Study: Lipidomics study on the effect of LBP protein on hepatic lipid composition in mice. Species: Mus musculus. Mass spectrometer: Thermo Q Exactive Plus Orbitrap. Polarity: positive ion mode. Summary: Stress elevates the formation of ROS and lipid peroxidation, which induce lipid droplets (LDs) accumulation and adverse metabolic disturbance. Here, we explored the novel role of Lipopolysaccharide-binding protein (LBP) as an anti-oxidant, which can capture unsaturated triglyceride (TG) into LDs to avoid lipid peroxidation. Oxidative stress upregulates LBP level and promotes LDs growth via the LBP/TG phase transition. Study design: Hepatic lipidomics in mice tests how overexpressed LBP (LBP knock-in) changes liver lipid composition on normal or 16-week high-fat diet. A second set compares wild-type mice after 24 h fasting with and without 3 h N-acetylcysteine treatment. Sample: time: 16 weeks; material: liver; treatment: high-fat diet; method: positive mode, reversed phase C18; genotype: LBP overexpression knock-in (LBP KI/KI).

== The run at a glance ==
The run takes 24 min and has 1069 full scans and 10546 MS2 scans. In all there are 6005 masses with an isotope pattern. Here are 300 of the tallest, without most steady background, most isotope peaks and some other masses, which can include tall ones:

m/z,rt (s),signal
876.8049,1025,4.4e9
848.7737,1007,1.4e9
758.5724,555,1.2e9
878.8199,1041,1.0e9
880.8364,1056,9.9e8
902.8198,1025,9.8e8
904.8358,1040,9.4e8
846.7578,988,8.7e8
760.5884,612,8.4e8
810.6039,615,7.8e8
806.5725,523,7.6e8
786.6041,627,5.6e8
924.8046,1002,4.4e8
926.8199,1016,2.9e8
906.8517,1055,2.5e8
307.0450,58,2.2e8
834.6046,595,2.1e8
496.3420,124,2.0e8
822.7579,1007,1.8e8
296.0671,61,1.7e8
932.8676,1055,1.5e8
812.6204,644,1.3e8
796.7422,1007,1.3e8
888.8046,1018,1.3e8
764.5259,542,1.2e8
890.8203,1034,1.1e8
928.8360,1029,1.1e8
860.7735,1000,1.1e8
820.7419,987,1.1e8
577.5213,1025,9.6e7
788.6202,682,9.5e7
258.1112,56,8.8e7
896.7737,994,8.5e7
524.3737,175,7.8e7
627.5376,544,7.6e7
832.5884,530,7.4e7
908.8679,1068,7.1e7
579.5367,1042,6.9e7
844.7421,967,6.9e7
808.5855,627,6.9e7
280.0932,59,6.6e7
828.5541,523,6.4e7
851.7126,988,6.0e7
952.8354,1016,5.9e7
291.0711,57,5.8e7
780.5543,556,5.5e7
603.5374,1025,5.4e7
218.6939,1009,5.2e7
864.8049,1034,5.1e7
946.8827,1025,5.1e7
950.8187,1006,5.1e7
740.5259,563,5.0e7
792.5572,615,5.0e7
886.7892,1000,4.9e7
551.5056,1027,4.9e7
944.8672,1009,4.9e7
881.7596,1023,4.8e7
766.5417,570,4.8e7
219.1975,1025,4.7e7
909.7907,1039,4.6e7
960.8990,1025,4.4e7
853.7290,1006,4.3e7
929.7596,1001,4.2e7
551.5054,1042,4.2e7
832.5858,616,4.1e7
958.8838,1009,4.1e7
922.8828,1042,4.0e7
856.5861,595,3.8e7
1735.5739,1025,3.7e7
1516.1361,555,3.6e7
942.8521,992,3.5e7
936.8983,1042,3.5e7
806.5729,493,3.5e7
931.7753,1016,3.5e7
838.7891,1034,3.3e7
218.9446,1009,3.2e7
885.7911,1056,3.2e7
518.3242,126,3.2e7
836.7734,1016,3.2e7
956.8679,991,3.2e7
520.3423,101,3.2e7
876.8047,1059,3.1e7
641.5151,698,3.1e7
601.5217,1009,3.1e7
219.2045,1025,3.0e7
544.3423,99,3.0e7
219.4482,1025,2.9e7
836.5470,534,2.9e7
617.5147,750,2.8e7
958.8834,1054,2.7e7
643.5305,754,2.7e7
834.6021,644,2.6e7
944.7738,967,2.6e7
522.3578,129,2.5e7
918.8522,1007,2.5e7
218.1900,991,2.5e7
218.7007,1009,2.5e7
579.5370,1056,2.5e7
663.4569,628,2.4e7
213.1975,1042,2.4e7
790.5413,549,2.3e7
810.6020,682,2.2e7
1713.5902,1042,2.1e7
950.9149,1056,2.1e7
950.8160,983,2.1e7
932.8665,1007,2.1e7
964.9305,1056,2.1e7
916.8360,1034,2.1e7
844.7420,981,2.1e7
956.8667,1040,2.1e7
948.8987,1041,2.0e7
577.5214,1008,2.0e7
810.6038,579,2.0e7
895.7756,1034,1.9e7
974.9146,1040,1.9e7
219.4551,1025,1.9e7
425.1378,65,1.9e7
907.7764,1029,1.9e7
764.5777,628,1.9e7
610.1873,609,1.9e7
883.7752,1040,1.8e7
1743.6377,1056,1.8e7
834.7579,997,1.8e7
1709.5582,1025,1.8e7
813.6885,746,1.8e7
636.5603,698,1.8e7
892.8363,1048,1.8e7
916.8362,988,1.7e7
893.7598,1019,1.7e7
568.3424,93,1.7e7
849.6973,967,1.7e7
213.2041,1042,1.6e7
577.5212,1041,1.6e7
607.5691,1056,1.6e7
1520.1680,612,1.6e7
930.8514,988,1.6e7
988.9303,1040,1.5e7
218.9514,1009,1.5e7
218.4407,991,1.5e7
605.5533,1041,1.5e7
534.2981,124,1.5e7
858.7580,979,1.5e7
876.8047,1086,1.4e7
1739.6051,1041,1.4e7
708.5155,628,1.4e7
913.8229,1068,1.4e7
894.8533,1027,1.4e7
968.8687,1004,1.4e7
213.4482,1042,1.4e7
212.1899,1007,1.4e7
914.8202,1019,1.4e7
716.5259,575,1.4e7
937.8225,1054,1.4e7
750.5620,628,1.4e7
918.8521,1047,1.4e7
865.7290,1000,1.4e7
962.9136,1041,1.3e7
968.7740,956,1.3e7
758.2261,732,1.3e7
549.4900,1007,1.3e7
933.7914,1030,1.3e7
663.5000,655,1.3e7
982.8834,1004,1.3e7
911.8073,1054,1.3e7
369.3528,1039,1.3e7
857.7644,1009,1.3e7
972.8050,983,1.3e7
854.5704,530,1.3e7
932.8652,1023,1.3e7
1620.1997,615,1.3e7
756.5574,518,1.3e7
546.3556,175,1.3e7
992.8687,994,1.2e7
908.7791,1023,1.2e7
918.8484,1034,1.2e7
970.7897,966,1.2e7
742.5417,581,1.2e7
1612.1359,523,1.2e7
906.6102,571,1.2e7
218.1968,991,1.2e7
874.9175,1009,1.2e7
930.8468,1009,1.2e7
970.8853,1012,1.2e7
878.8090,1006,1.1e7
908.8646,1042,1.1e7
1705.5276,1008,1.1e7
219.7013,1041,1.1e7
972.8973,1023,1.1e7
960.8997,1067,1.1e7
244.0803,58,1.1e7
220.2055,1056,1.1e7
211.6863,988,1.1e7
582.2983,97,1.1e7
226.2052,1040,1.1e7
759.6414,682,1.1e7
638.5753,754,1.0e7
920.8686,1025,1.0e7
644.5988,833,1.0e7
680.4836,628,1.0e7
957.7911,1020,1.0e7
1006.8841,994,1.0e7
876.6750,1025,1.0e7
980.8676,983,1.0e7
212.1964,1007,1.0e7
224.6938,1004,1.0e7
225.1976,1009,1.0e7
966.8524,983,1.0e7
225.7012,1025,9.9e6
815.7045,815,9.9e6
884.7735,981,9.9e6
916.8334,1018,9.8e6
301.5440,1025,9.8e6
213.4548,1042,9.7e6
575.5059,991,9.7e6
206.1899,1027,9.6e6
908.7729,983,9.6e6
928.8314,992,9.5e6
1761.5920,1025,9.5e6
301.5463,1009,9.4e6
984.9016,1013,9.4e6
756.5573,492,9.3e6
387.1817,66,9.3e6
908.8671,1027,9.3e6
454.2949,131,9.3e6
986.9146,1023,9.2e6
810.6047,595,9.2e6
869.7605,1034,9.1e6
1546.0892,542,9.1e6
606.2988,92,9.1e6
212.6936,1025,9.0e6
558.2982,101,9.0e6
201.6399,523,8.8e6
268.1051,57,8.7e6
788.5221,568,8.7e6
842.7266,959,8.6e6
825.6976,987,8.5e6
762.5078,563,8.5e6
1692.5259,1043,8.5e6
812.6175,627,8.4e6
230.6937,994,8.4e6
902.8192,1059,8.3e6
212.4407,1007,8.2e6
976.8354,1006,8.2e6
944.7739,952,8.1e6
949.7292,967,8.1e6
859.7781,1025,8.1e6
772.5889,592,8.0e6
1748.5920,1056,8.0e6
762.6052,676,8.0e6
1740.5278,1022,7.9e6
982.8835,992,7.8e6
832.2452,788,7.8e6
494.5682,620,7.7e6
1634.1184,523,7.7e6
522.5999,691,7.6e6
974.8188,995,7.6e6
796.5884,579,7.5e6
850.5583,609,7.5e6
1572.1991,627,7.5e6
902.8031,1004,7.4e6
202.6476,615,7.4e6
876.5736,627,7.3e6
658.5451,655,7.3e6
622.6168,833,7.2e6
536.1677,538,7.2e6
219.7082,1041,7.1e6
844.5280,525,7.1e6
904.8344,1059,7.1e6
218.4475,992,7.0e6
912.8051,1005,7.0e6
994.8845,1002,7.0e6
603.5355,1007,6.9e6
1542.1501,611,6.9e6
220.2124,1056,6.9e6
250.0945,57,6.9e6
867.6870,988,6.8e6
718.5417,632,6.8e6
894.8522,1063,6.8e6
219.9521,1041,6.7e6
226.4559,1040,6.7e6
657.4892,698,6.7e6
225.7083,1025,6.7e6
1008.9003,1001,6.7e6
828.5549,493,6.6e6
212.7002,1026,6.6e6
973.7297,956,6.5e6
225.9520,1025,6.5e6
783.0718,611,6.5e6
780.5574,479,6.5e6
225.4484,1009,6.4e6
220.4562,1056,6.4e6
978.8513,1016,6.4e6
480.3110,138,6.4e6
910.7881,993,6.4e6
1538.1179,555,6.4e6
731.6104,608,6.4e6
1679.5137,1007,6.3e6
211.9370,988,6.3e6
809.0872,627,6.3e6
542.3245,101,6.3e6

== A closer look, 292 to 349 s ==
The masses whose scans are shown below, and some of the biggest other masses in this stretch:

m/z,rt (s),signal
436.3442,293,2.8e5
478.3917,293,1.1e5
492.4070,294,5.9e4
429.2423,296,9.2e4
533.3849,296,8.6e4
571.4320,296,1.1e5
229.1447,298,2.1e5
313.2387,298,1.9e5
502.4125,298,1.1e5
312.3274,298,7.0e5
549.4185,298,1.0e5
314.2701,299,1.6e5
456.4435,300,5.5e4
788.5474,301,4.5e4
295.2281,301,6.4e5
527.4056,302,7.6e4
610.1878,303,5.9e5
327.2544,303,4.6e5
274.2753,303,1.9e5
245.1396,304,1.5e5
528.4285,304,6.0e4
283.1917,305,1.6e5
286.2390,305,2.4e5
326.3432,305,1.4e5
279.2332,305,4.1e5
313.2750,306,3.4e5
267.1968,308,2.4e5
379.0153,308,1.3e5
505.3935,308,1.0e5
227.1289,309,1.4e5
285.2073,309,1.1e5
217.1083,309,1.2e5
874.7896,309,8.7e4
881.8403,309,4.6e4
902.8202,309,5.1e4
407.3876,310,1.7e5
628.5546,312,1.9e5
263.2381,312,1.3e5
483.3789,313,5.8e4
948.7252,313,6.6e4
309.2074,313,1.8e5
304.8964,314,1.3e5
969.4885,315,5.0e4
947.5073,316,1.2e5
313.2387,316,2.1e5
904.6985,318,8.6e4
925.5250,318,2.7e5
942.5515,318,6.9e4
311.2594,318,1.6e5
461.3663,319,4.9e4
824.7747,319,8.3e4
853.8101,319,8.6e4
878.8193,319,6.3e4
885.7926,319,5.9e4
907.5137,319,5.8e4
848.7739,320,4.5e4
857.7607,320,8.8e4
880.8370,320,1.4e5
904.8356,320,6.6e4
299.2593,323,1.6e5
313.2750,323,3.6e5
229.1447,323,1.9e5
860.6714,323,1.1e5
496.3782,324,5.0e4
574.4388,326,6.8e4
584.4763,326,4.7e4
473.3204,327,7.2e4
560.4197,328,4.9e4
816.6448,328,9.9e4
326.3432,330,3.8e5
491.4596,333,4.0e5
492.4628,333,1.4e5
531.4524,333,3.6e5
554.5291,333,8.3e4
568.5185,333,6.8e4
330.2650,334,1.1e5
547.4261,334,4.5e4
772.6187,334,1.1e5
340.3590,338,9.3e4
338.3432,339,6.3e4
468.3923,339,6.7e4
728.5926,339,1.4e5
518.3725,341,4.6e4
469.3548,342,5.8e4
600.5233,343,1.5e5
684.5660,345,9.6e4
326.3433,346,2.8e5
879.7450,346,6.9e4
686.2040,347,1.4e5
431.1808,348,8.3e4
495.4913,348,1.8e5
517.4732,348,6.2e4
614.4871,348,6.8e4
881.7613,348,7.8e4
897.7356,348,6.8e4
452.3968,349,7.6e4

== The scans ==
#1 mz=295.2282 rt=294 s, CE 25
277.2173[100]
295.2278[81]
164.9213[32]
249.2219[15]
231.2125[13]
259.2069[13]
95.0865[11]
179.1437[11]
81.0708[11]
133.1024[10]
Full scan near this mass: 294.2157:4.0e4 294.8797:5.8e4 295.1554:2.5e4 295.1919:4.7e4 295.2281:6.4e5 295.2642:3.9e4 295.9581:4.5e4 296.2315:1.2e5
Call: The ion is C18H31O3+.

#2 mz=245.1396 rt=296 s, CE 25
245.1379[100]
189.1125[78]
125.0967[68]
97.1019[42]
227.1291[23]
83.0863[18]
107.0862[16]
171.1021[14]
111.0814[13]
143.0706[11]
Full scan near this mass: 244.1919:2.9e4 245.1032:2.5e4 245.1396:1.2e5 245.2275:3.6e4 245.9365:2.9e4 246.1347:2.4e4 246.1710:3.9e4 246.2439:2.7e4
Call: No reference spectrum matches. Formula: undetermined. Losses from the precursor: H2O to 227.1291, C6H10O5 to 83.0863. Fragments with one fitting formula: 111.0814 C7H11O+, 107.0862 C8H11+, 97.1019 C7H13+, 83.0863 C6H11+.

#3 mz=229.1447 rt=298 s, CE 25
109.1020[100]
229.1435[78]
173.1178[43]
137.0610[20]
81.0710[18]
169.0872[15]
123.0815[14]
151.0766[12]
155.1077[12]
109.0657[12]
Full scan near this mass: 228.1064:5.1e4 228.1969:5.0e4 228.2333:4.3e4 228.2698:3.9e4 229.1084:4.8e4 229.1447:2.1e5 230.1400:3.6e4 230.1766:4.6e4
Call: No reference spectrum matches. Formula: undetermined. Fragments with one fitting formula: 155.1077 C9H15O2+, 123.0815 C8H11O+, 109.1020 C8H13+, 109.0657 C7H9O+, 81.0710 C6H9+.

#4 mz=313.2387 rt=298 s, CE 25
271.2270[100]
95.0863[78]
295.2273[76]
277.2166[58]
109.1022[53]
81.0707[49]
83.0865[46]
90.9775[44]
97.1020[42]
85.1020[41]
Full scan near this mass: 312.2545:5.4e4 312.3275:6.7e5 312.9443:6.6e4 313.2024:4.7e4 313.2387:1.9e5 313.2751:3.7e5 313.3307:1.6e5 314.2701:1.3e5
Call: Ion formula probably C18H33O4+. Estimated probability 0.71. The spectrum may be mixed.
Peak formulas, by exact mass: 81.0707 = C6H9+; 83.0865 = C6H11+; 85.1020 = C6H13+; 95.0863 = C7H11+; 97.1020 = C7H13+; 109.1022 = C8H13+

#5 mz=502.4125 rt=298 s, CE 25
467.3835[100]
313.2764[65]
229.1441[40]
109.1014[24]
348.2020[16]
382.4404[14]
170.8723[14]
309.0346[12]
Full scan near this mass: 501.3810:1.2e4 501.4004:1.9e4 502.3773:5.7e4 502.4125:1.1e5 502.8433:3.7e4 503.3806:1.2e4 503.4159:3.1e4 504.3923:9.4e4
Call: Ion formula probably C28H56NO6+. The call may need more than this one scan.

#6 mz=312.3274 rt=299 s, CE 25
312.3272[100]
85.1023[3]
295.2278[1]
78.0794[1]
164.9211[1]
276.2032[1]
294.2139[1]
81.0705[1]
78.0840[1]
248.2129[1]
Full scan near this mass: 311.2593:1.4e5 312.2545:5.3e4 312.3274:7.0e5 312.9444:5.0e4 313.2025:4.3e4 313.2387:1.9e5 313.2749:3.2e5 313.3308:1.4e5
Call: Ion formula probably C20H42NO+.

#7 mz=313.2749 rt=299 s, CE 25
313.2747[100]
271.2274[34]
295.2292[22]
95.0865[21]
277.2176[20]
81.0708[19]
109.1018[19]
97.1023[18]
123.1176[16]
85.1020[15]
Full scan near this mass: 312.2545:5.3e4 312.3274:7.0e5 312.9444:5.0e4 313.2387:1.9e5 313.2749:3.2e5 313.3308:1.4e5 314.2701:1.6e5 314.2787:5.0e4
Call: The ion is C19H37O3+. May be an in-source fragment. Estimated probability 0.99. The spectrum may be mixed.
Peak formulas, by exact mass: 81.0708 = C6H9+; 85.1020 = C6H13+; 95.0865 = C7H11+; 97.1023 = C7H13+; 109.1018 = C8H13+; 123.1176 = C9H15+; 313.2747 = precursor

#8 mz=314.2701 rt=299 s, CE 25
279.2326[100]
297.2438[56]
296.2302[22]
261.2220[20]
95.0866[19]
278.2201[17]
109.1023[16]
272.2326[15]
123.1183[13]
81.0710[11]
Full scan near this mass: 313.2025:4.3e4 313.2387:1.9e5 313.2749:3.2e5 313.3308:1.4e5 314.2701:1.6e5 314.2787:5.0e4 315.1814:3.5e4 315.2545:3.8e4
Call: The ion is C18H36NO3+. Another ion of the same compound would help confirm this.

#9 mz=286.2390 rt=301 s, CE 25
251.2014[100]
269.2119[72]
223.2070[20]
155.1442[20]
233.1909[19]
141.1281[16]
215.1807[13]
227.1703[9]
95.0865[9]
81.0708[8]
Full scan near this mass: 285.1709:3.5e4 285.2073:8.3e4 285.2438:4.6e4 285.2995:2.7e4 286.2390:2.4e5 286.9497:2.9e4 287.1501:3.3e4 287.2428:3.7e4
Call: Ion C16H32NO3+, likely [M+NH4]+ of C16H28O3; structure open.

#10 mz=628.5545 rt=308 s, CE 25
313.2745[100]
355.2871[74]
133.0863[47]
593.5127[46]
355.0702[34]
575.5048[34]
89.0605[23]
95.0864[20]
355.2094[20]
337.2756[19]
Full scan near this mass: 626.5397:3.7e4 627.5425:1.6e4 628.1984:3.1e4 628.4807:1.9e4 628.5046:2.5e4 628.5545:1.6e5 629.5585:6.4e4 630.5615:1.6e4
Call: The ion is C37H74NO6+. A better scan would help confirm this.

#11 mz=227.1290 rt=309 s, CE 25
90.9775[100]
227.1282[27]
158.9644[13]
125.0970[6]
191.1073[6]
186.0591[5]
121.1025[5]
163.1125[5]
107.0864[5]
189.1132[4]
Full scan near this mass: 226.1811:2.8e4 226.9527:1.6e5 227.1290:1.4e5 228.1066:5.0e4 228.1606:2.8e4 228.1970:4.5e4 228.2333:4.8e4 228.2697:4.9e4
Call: Ion formula probably C12H19O4+. Much of the strong signal is not assigned to this ion. The spectrum may be mixed.

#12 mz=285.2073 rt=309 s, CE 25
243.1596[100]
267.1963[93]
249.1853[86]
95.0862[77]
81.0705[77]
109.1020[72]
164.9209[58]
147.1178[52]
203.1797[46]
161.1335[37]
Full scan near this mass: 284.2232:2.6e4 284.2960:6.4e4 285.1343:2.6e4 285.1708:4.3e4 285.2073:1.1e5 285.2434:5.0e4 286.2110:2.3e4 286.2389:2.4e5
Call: The ion is C16H29O4+. Estimated probability 0.98. The spectrum may be mixed.
Peak formulas, by exact mass: 81.0705 = C6H9+; 95.0862 = C7H11+; 109.1020 = C8H13+; 147.1178 = C11H15+

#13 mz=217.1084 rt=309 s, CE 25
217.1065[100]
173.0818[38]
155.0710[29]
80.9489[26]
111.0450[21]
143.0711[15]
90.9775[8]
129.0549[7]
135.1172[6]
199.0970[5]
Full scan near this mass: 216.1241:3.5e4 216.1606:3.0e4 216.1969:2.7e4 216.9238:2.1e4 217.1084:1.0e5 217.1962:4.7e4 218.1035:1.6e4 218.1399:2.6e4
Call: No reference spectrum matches. Formula: undetermined. Fragments with one fitting formula: 111.0450 C6H7O2+.

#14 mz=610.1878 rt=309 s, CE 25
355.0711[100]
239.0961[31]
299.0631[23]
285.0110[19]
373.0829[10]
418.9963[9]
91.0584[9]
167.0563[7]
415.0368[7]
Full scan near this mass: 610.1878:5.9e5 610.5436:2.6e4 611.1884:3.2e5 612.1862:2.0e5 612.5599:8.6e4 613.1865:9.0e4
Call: Reads as siloxane background ion. Estimated probability 0.95.

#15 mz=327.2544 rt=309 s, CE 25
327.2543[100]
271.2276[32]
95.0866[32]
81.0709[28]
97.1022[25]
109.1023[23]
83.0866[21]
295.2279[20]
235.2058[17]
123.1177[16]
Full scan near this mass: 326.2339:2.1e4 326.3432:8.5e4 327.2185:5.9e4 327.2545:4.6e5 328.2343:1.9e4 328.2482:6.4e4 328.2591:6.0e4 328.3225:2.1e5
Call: The ion is C19H35O4+. A better scan would help confirm this. Estimated probability 0.95.
Peak formulas, by exact mass: 81.0709 = C6H9+; 83.0866 = C6H11+; 95.0866 = C7H11+; 97.1022 = C7H13+; 109.1023 = C8H13+; 123.1177 = C9H15+; 327.2543 = precursor

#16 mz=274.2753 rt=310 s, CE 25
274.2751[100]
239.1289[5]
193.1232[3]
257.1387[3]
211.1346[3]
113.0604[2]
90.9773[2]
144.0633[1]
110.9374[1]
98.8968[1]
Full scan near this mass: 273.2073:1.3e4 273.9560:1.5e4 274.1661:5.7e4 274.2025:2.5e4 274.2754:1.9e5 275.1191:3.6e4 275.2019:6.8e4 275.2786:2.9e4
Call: Ion formula probably C16H36NO2+.

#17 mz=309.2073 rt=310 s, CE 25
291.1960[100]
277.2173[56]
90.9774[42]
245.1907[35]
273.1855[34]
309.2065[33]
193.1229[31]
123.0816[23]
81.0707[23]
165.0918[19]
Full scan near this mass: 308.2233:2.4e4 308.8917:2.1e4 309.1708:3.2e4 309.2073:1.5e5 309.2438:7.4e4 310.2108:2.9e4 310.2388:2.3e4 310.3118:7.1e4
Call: Ion formula probably C18H29O4+. The call may need more than this one scan. The spectrum may be mixed.

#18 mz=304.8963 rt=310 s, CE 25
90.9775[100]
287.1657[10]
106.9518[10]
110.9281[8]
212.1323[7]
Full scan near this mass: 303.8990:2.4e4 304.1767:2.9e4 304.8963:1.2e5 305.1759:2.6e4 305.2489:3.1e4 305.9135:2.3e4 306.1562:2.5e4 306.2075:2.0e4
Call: Reads as inorganic or metal-containing ion. A better scan would help confirm this. Estimated probability 0.78.

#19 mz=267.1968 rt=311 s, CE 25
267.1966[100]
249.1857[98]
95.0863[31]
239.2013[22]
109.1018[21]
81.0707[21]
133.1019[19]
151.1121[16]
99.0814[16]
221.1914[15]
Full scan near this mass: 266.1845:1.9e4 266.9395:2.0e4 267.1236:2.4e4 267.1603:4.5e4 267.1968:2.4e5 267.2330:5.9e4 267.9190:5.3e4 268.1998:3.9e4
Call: The ion is C16H27O3+. Estimated probability 1.00.
Peak formulas, by exact mass: 81.0707 = C6H9+; 95.0863 = C7H11+; 99.0814 = C6H11O+; 109.1018 = C8H13+; 133.1019 = C10H13+; 151.1121 = C10H15O+; 221.1914 = C15H25O+ loss of CH2O2; 267.1966 = precursor

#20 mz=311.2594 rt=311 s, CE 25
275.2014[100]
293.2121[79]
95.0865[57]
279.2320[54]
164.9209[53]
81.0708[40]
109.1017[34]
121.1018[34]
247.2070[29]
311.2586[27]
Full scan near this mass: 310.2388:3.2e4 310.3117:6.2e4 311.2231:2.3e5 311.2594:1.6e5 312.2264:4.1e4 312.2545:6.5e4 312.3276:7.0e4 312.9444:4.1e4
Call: The ion is C19H35O3+. A better scan would help confirm this. Estimated probability 0.92. The spectrum may be mixed.
Peak formulas, by exact mass: 81.0708 = C6H9+; 95.0865 = C7H11+; 109.1017 = C8H13+; 121.1018 = C9H13+; 247.2070 = C17H27O+; 311.2586 = precursor

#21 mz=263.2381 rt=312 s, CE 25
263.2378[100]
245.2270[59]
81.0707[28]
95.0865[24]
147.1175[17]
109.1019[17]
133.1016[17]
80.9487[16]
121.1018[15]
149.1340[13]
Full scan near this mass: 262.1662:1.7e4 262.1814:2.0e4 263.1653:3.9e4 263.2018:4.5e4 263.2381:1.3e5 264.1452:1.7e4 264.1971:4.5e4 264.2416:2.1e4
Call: The ion is C18H31O+. Estimated probability 1.00. Class: Fatty Acyls.
Peak formulas, by exact mass: 81.0707 = C6H9+; 95.0865 = C7H11+; 109.1019 = C8H13+; 121.1018 = C9H13+; 133.1016 = C10H13+; 147.1175 = C11H15+; 149.1340 = C11H17+; 263.2378 = precursor

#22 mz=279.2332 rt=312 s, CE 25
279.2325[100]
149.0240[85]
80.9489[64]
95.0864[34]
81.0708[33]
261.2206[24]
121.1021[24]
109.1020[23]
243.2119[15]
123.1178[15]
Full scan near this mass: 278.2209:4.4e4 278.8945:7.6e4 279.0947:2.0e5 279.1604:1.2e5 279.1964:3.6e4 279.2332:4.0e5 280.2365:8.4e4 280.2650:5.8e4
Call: The ion is C18H31O2+. Estimated probability 1.00. Class: Fatty Acyls. The spectrum may be mixed.
Peak formulas, by exact mass: 81.0708 = C6H9+; 95.0864 = C7H11+; 109.1020 = C8H13+; 121.1021 = C9H13+; 123.1178 = C9H15+; 243.2119 = C18H27+ loss of 2 H2O; 279.2325 = precursor

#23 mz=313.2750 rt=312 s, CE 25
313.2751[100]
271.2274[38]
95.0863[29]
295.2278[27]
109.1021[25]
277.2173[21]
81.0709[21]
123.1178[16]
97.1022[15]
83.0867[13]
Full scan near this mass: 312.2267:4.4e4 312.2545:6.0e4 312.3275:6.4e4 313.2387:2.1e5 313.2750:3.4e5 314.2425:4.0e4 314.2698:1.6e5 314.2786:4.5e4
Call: The ion is C19H37O3+. May be an in-source fragment. Estimated probability 0.99. The spectrum may be mixed.
Peak formulas, by exact mass: 81.0709 = C6H9+; 83.0867 = C6H11+; 95.0863 = C7H11+; 97.1022 = C7H13+; 109.1021 = C8H13+; 123.1178 = C9H15+; 313.2751 = precursor

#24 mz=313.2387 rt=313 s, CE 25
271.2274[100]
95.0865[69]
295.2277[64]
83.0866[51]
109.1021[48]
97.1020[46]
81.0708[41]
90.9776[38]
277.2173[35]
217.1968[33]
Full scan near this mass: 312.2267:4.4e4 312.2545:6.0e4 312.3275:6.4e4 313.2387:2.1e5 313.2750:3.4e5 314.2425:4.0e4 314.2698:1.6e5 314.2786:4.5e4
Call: The ion is C18H33O4+. Estimated probability 0.98. The spectrum may be mixed.
Peak formulas, by exact mass: 81.0708 = C6H9+; 83.0866 = C6H11+; 95.0865 = C7H11+; 97.1020 = C7H13+; 109.1021 = C8H13+; 217.1968 = C16H25+

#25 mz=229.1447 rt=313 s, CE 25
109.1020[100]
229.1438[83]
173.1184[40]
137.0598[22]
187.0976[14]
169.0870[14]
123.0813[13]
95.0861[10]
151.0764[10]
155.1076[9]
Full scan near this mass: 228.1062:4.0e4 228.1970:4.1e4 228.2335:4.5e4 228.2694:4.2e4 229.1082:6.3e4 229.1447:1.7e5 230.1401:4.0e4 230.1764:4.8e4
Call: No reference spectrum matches. Tentative formulas, best first: C12H21O4+, score 0.81. If right, neutral C12H20O4, [M+H]+. Under C12H21O4+: fragment formulas: 187.0976 C9H15O4+, 173.1184 C9H17O3+, 169.0870 C9H13O3+, 155.1076 C9H15O2+, 151.0764 C9H11O2+, 123.0813 C8H11O+, 109.1020 C8H13+, 95.0861 C7H11+. Losses from the precursor: C3H6 to 187.0976.

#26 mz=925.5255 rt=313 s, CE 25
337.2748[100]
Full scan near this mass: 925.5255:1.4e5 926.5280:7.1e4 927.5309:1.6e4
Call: The ion is C45H83O15P2+.

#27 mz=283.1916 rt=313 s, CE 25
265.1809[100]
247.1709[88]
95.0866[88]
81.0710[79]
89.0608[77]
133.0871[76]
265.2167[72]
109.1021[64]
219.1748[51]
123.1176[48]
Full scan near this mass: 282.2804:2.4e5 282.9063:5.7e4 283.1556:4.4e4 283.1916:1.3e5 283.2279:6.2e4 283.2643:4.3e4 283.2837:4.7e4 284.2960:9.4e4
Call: Ion C16H27O4+, likely [M+H]+ of C16H26O4; structure open. Estimated probability 0.87. The spectrum may be mixed.
Peak formulas, by exact mass: 81.0710 = C6H9+; 95.0866 = C7H11+; 109.1021 = C8H13+; 123.1176 = C9H15+; 247.1709 = C16H23O2+ loss of 2 H2O

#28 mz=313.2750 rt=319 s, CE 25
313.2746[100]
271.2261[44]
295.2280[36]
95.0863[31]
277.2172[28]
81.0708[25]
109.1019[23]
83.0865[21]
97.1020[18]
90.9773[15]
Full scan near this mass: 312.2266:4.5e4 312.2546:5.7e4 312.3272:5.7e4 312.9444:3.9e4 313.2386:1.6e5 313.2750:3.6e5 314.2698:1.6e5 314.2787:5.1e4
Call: The ion is C19H37O3+. May be an in-source fragment. Estimated probability 0.99.
Peak formulas, by exact mass: 81.0708 = C6H9+; 83.0865 = C6H11+; 95.0863 = C7H11+; 97.1020 = C7H13+; 109.1019 = C8H13+; 313.2746 = precursor

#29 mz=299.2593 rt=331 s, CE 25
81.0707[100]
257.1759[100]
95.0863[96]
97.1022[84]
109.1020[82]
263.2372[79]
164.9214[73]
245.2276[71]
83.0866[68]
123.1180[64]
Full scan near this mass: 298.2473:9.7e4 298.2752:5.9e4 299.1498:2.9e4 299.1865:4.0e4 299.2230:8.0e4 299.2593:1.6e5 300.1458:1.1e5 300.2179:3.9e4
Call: Ion C18H35O3+, likely [M+H]+ of C18H34O3; structure open. Estimated probability 0.76. The spectrum may be mixed.
Structure candidates for C18H34O3 [M+H]+, most likely first: FA 18:1+1O, CCCCCCCCC1OC1CCCCCCCC(=O)O, p=0.11; 10-Oxooctadecanoic acid, CCCCCCCCC(=O)CCCCCCCCC(=O)O, p=0.05; 12-Oxooctadecanoic acid, CCCCCCC(=O)CCCCCCCCCCC(=O)O, p=0.04; none of these, p=0.80
Peak formulas, by exact mass: 81.0707 = C6H9+; 83.0866 = C6H11+; 95.0863 = C7H11+; 97.1022 = C7H13+; 109.1020 = C8H13+; 123.1180 = C9H15+; 245.2276 = C18H29+ loss of 3 H2O

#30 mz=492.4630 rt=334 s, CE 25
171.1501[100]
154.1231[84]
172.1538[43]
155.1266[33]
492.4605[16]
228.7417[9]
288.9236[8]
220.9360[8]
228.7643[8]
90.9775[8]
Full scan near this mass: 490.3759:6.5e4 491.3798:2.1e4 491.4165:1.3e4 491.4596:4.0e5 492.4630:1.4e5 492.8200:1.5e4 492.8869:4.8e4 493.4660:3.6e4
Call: Ion C31H59N2O2+, likely [M+H]+ of C31H58N2O2; structure open. The selected precursor is its M+1 isotope peak. Estimated probability 0.80.

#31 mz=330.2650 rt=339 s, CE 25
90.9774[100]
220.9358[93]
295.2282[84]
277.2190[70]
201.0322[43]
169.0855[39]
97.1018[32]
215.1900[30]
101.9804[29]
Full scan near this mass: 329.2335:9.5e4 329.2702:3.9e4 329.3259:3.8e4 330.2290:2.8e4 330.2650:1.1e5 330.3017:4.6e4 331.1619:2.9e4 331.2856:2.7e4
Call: Ion formula probably C18H36NO4+. A better scan would help confirm this. The spectrum may be mixed.

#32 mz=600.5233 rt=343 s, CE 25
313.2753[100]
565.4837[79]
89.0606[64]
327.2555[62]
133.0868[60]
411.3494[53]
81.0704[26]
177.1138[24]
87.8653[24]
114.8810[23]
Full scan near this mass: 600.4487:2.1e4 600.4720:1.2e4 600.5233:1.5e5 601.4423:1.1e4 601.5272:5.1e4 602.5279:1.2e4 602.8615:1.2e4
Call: Ion formula probably C35H70NO6+.
Peak formulas, by exact mass: 81.0704 = C6H9+; 313.2753 = C19H37O3+; 327.2555 = C19H35O4+; 411.3494 = C25H47O4+

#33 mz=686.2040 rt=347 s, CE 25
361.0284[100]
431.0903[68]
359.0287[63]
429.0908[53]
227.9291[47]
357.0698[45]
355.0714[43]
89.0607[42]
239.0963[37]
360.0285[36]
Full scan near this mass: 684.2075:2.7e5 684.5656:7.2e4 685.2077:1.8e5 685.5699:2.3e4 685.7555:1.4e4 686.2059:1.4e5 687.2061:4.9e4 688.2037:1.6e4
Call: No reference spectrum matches. Formula: undetermined. Fragments with one fitting formula: 89.0607 C4H9O2+. Often a marker: 89.0607 (polyethylene glycol unit); isomers are possible.

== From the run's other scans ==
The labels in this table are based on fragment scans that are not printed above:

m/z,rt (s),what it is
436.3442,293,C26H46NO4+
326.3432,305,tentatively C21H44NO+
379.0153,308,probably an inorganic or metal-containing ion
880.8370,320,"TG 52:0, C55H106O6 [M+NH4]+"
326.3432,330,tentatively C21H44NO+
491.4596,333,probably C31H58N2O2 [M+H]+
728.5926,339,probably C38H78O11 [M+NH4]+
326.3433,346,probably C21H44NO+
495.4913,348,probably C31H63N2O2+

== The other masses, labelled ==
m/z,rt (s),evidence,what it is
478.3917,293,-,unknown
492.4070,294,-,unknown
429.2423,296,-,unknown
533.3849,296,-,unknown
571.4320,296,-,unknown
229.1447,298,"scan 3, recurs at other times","unknown (perhaps background, or a peak's tail)"
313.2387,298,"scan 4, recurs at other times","tentatively C18H33O4+ (the spectrum may be mixed) (perhaps background, or a peak's tail)"
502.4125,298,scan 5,tentatively C28H56NO6+
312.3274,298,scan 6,tentatively C20H42NO+
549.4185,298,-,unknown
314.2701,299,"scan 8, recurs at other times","probably C18H36NO3+ (perhaps background, or a peak's tail)"
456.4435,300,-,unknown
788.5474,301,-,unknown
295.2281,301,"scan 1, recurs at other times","probably C18H31O3+ (perhaps background, or a peak's tail)"
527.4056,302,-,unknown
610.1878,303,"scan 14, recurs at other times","probably a siloxane background ion (perhaps background, or a peak's tail)"
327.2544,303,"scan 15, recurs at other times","probably C19H35O4+ (perhaps background, or a peak's tail)"
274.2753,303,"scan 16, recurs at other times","tentatively C16H36NO2+ (perhaps background, or a peak's tail)"
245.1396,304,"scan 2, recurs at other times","unknown (perhaps background, or a peak's tail)"
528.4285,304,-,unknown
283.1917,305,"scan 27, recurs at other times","probably C16H26O4 [M+H]+ (the spectrum may be mixed) (perhaps background, or a peak's tail)"
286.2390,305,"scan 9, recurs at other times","probably C16H28O3 [M+NH4]+ (perhaps background, or a peak's tail)"
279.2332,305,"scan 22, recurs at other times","C18H31O2+ (the spectrum may be mixed) (perhaps background, or a peak's tail)"
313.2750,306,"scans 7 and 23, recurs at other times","C19H37O3+ (the spectrum may be mixed) (perhaps background, or a peak's tail)"
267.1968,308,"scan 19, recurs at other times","C16H27O3+ (perhaps background, or a peak's tail)"
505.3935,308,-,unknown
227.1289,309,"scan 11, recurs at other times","tentatively C12H19O4+ (the spectrum may be mixed) (perhaps background, or a peak's tail)"
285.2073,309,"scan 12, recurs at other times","C16H29O4+ (the spectrum may be mixed) (perhaps background, or a peak's tail)"
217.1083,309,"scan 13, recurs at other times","unknown (perhaps background, or a peak's tail)"
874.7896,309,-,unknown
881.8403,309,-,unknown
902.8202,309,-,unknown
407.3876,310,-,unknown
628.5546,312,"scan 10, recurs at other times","probably C37H74NO6+ (perhaps background, or a peak's tail)"
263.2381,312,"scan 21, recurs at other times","C18H31O+ (perhaps background, or a peak's tail)"
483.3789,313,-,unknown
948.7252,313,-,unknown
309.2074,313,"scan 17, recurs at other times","tentatively C18H29O4+ (the spectrum may be mixed) (perhaps background, or a peak's tail)"
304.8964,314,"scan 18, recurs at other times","probably an inorganic or metal-containing ion (perhaps background, or a peak's tail)"
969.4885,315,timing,probably [M+2Na-H]+ of the molecule that gives 925.5250 (C45H82O15P2)
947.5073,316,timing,probably [M+Na]+ of the molecule that gives 925.5250 (C45H82O15P2)
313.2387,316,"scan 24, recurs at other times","C18H33O4+ (the spectrum may be mixed) (perhaps background, or a peak's tail)"
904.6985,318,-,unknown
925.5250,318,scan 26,"probably C45H83O15P2+, which with 947.5073, 942.5515 and 969.4885 fits [M+H]+ of C45H82O15P2"
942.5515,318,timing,probably [M+NH4]+ of the molecule that gives 925.5250 (C45H82O15P2)
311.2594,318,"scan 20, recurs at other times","probably C19H35O3+ (the spectrum may be mixed) (perhaps background, or a peak's tail)"
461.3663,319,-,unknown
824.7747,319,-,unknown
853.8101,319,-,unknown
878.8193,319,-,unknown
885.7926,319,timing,probably [M+Na]+ of the molecule that gives 880.8370 (TG 52:0)
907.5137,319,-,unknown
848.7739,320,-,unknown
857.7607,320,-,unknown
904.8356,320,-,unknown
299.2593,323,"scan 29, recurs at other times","probably C18H34O3 [M+H]+ (the spectrum may be mixed) (perhaps background, or a peak's tail)"
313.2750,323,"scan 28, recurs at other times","C19H37O3+ (perhaps background, or a peak's tail)"
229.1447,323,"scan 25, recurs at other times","unknown (perhaps background, or a peak's tail)"
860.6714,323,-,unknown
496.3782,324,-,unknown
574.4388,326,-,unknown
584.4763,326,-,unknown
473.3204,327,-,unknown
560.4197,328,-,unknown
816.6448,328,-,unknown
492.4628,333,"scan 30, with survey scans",probably an isotope peak of 491.4596
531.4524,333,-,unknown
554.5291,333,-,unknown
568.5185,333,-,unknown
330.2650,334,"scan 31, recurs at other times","tentatively C18H36NO4+ (the spectrum may be mixed) (perhaps background, or a peak's tail)"
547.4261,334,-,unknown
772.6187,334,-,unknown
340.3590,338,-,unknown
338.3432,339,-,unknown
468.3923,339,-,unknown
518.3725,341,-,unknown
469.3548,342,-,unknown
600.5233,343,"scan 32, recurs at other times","tentatively C35H70NO6+ (perhaps background, or a peak's tail)"
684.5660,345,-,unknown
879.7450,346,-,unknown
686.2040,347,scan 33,unknown
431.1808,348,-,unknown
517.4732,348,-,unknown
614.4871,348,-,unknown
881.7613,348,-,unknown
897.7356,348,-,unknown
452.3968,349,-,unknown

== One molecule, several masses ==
- At 318 s, 4 masses probably come from one molecule, C45H82O15P2: 925.5250 [M+H]+, 947.5073 [M+Na]+, 942.5515 [M+NH4]+ and 969.4885 [M+2Na-H]+.
- At 320 s, 2 masses probably come from one molecule, TG 52:0 (C55H106O6): 880.8370 [M+NH4]+ and 885.7926 [M+Na]+.